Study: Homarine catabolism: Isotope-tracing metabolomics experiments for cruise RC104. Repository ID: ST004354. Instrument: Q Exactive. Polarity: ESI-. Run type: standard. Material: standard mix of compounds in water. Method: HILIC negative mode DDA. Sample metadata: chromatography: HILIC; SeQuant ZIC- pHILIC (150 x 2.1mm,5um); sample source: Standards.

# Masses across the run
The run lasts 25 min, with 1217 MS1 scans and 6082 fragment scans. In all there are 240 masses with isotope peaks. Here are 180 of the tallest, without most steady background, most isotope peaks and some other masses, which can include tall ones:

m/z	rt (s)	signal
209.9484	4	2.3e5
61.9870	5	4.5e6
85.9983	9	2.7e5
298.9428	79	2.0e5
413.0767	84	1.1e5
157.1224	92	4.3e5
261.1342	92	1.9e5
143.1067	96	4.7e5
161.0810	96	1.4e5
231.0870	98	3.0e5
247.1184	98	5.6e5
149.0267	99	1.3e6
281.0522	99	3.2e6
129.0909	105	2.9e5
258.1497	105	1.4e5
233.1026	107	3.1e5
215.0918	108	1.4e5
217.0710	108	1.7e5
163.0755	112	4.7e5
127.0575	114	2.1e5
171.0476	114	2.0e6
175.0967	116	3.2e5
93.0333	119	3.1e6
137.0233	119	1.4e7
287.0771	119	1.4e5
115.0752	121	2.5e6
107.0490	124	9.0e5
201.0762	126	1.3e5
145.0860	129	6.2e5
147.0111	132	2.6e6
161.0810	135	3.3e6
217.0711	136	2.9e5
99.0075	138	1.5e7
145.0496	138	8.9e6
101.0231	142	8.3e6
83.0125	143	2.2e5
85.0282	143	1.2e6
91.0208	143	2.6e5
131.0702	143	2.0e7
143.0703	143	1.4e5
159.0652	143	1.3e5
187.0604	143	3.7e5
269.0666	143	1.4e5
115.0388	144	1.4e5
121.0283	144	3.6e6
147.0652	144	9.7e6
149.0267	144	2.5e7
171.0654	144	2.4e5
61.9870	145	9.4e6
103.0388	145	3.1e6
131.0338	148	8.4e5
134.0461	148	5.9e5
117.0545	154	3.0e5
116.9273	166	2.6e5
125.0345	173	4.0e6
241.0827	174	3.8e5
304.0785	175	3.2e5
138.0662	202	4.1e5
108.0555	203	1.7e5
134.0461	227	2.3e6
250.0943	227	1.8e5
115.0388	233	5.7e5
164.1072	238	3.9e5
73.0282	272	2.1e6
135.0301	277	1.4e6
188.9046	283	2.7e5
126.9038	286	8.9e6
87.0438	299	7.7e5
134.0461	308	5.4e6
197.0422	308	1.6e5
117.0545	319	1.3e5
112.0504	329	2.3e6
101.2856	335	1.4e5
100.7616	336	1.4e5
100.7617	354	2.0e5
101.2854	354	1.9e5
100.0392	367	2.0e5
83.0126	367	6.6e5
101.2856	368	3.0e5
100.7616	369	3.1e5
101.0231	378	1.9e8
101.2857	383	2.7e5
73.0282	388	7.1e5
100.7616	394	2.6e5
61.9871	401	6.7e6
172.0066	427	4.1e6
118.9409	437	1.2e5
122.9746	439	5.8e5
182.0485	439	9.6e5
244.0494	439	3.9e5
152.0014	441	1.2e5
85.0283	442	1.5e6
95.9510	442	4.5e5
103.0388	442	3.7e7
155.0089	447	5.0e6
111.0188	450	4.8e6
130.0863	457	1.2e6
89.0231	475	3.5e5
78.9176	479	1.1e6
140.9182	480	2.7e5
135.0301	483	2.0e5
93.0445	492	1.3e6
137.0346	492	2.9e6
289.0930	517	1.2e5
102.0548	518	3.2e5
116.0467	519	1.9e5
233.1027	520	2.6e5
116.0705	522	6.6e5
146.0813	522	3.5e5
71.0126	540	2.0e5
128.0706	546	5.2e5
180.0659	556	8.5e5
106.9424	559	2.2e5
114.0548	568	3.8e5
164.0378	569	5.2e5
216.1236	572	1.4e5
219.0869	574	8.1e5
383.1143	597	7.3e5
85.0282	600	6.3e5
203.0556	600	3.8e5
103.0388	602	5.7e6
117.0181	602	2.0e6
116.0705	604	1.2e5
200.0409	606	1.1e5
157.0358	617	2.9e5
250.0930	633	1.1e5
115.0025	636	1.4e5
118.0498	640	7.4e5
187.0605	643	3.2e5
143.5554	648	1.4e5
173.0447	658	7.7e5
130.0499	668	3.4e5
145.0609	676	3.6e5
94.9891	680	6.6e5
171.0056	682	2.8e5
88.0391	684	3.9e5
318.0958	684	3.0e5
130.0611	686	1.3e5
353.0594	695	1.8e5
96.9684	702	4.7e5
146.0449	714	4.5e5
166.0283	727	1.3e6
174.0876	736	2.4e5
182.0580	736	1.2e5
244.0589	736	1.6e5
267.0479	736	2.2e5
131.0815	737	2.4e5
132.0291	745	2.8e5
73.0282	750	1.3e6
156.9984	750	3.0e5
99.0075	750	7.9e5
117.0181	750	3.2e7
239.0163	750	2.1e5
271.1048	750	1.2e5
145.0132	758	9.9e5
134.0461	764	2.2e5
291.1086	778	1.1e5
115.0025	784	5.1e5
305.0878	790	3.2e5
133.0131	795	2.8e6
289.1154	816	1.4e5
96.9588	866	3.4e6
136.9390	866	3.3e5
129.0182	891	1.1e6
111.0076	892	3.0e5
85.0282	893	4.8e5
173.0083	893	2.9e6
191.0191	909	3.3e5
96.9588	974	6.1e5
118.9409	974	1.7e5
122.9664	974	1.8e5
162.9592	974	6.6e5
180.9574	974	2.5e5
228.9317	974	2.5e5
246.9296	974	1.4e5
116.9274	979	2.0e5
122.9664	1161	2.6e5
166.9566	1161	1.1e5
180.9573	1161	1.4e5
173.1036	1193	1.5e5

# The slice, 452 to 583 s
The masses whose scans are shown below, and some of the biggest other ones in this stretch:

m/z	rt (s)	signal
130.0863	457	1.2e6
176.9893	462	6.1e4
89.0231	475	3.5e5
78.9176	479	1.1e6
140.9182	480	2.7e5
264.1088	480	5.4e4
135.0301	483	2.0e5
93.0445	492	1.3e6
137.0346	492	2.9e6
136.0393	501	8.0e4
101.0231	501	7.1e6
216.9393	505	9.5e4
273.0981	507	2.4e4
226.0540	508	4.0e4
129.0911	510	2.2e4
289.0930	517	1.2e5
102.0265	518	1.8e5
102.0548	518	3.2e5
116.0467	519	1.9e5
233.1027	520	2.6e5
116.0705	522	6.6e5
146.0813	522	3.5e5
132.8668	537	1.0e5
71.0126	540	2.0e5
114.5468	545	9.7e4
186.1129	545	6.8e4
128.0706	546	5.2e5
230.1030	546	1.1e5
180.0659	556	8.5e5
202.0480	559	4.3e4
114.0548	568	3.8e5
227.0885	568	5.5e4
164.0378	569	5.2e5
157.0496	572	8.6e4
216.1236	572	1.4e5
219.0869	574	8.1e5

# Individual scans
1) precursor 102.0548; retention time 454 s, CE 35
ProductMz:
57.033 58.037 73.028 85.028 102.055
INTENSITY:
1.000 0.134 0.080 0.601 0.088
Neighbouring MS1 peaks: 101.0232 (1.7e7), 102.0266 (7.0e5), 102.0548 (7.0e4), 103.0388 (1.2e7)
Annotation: Precursor loses NH3 to 85.028, CH3NO to 57.033. Small ions: 73.028 C3H5O2-, 57.033 C3H5O-. The spectrum may be mixed.

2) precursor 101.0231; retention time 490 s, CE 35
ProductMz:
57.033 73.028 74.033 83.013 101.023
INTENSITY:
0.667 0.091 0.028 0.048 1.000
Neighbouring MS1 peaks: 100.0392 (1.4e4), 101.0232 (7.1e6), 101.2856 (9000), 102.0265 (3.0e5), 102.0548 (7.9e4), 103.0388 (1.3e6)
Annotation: Composition C4H5O3-; not identified further.
Annotated peaks:
m/z 101.023 C4H5O3- precursor
m/z 83.013 C4H3O2- (loss of H2O)
m/z 73.028 C3H5O2- (loss of CO)
m/z 57.033 C3H5O- (loss of CO2)

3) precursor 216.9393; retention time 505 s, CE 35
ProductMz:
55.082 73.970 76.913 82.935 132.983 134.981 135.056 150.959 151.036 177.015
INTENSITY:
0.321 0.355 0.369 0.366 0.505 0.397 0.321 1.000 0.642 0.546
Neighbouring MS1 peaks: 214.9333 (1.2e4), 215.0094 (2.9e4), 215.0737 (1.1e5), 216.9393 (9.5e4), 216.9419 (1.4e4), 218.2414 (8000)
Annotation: Reads as inorganic or metal-containing ion.

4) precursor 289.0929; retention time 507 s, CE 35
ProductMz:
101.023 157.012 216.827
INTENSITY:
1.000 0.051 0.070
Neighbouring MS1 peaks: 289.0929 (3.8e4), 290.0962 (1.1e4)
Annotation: C12H17O8- fits the precursor's mass; [M-H]- of C12H18O8. Structure not assigned.
Annotated peaks:
m/z 157.012 C6H5O5- (loss of C6H12O3)
m/z 101.023 C4H5O3- (loss of C8H12O5)

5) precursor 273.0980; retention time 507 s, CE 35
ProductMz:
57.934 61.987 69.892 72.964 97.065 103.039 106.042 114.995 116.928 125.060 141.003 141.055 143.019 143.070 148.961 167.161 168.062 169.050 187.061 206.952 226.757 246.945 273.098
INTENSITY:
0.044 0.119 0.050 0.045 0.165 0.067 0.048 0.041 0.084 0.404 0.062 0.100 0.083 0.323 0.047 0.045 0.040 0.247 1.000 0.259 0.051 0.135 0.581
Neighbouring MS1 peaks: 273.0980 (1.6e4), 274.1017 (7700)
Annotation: Precursor loses C6H8O6 to 97.065. Small ions: 103.039 C4H7O3-.

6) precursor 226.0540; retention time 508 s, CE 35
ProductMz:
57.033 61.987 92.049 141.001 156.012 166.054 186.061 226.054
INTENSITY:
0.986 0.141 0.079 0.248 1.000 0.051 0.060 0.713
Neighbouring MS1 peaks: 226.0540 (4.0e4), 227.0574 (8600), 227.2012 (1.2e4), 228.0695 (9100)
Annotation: Composition C10H12NO3S-; not identified further.
Annotated peaks:
m/z 226.054 C10H12NO3S- precursor
m/z 156.012 C6H6NO2S- (loss of C4H6O)
m/z 141.001 C6H5O2S- (loss of C4H7NO)
m/z 92.049 C6H6N- (loss of C4H6O3S)
m/z 57.033 C3H5O- (loss of C7H7NO2S)

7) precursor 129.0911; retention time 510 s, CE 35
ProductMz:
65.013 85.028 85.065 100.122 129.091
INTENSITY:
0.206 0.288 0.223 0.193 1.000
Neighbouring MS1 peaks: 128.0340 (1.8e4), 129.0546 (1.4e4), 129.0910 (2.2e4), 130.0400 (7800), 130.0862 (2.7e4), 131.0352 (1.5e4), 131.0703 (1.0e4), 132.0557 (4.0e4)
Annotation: Best ion formula, uncertain: C7H13O2-.
Annotated peaks:
m/z 129.091 C7H13O2- precursor
m/z 85.065 C5H9O- (loss of C2H4O)
m/z 85.028 C4H5O2- (loss of C3H8)
Ranked candidates for C7H14O2 [M-H]-:
2-methylhexanoic acid, CCCCC(C)C(=O)O 0.33
something else 0.67

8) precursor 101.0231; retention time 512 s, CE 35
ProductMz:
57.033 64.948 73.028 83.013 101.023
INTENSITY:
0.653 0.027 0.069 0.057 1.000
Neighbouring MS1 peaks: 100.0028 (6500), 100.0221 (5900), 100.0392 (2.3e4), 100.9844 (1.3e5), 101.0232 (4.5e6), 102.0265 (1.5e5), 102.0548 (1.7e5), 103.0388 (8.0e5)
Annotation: Composition C4H5O3-; not identified further.
Annotated peaks:
m/z 101.023 C4H5O3- precursor
m/z 83.013 C4H3O2- (loss of H2O)
m/z 73.028 C3H5O2- (loss of CO)
m/z 57.033 C3H5O- (loss of CO2)

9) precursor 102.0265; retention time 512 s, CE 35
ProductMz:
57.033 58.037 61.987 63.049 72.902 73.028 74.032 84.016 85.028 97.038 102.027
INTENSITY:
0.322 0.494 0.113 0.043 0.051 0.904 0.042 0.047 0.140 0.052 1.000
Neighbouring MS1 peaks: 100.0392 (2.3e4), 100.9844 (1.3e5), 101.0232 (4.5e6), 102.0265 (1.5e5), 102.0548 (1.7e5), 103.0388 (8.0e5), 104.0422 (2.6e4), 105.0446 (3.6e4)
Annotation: Precursor loses CO2 to 58.037. The spectrum may be mixed.

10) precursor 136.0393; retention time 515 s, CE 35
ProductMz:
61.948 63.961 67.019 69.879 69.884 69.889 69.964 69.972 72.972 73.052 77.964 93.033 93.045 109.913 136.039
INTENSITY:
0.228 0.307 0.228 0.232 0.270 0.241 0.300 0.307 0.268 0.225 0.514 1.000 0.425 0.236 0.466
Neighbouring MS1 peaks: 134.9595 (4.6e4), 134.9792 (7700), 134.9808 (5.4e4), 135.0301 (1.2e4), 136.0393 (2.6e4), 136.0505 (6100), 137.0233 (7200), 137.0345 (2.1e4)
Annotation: Best ion formula, uncertain: C7H6NO2-. This scan alone may not settle the call.

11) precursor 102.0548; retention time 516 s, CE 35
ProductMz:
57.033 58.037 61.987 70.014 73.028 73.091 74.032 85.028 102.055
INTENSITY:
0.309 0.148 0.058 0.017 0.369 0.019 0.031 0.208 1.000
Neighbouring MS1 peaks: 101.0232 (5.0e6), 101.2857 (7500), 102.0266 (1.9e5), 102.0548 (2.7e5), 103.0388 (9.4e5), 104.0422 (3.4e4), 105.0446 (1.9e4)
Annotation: Composition C4H8NO2-; not identified further.
Annotated peaks:
m/z 102.055 C4H8NO2- precursor
m/z 85.028 C4H5O2- (loss of NH3)
m/z 73.028 C3H5O2- (loss of CH3N)
m/z 57.033 C3H5O- (loss of CH3NO)

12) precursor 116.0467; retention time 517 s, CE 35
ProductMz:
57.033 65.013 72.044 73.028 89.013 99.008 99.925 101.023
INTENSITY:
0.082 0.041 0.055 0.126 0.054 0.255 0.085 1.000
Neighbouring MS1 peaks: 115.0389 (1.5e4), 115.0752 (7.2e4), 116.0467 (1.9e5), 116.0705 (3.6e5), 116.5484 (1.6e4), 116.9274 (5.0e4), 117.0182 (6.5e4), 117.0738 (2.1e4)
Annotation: Best ion formula, uncertain: C3H6N3O2-. The spectrum may be mixed.

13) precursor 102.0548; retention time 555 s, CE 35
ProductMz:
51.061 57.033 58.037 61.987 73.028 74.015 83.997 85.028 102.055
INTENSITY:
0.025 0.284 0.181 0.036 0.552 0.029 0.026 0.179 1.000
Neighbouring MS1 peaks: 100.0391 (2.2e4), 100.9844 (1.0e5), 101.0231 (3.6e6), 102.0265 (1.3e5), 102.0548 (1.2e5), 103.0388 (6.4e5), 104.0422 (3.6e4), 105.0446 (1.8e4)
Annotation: C4H8NO2-; most likely C4H9NO2 as [M-H]-. No structure assigned. The spectrum may be mixed.
Annotated peaks:
m/z 102.055 C4H8NO2- precursor
m/z 85.028 C4H5O2- (loss of NH3)
m/z 73.028 C3H5O2- (loss of CH3N)
m/z 57.033 C3H5O- (loss of CH3NO)
Ranked candidates for C4H9NO2 [M-H]-:
3-aminoisobutanoic acid, CC(CN)C(=O)O 0.14
something else 0.86

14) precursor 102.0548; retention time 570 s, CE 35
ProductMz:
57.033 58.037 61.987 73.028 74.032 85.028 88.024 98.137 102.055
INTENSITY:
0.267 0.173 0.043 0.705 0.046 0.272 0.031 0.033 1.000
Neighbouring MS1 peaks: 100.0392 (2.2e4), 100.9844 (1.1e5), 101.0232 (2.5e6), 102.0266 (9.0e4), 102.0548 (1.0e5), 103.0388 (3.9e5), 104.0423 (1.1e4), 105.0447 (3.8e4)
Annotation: C4H8NO2-; most likely C4H9NO2 as [M-H]-. No structure assigned.
Annotated peaks:
m/z 102.055 C4H8NO2- precursor
m/z 85.028 C4H5O2- (loss of NH3)
m/z 73.028 C3H5O2- (loss of CH3N)
m/z 57.033 C3H5O- (loss of CH3NO)
Ranked candidates for C4H9NO2 [M-H]-:
3-aminoisobutanoic acid, CC(CN)C(=O)O 0.14
something else 0.86

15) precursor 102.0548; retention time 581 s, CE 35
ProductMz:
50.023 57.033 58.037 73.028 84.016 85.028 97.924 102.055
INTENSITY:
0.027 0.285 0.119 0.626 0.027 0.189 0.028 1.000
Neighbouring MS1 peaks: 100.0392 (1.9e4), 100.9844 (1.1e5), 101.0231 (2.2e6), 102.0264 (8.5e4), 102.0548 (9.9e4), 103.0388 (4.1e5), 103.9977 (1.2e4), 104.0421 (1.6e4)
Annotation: C4H8NO2-; most likely C4H9NO2 as [M-H]-. No structure assigned.
Annotated peaks:
m/z 102.055 C4H8NO2- precursor
m/z 85.028 C4H5O2- (loss of NH3)
m/z 73.028 C3H5O2- (loss of CH3N)
m/z 57.033 C3H5O- (loss of CH3NO)
Ranked candidates for C4H9NO2 [M-H]-:
3-aminoisobutanoic acid, CC(CN)C(=O)O 0.14
something else 0.86

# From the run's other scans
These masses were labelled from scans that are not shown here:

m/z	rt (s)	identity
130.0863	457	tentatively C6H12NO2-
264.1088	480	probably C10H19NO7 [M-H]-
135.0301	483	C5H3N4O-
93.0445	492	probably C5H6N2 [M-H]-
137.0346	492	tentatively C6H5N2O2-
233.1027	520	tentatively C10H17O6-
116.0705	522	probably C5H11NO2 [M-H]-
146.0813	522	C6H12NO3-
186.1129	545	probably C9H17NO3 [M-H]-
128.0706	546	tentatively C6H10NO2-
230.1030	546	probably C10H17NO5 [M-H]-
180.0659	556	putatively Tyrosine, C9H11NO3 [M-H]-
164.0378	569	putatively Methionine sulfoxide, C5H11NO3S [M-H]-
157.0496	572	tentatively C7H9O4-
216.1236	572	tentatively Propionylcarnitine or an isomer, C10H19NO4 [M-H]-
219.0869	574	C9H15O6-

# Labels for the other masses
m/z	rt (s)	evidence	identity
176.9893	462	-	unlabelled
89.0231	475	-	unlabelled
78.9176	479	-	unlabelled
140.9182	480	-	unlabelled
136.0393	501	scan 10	tentatively C7H6NO2-
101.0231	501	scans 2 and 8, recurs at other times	C4H5O3- (perhaps background, or a peak's tail)
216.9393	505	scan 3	probably an inorganic or metal-containing ion
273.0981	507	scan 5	unlabelled
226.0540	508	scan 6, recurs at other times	C10H12NO3S- (perhaps background, or a peak's tail)
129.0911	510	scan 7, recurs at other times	tentatively C7H13O2- (perhaps background, or a peak's tail)
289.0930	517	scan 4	probably C12H18O8 [M-H]-
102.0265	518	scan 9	unlabelled
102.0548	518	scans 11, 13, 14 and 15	probably C4H9NO2 [M-H]- (the spectrum may be mixed)
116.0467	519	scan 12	tentatively C3H6N3O2- (the spectrum may be mixed)
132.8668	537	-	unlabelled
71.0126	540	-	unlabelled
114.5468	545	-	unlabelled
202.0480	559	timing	probably [M+Na-2H]- of the molecule that gives 180.0659 (putatively Tyrosine)
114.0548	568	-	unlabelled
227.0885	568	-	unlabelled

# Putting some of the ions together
- At 556 s, 2 masses probably come from one molecule, putatively Tyrosine (C9H11NO3): 180.0659 [M-H]- and 202.0480 [M+Na-2H]-.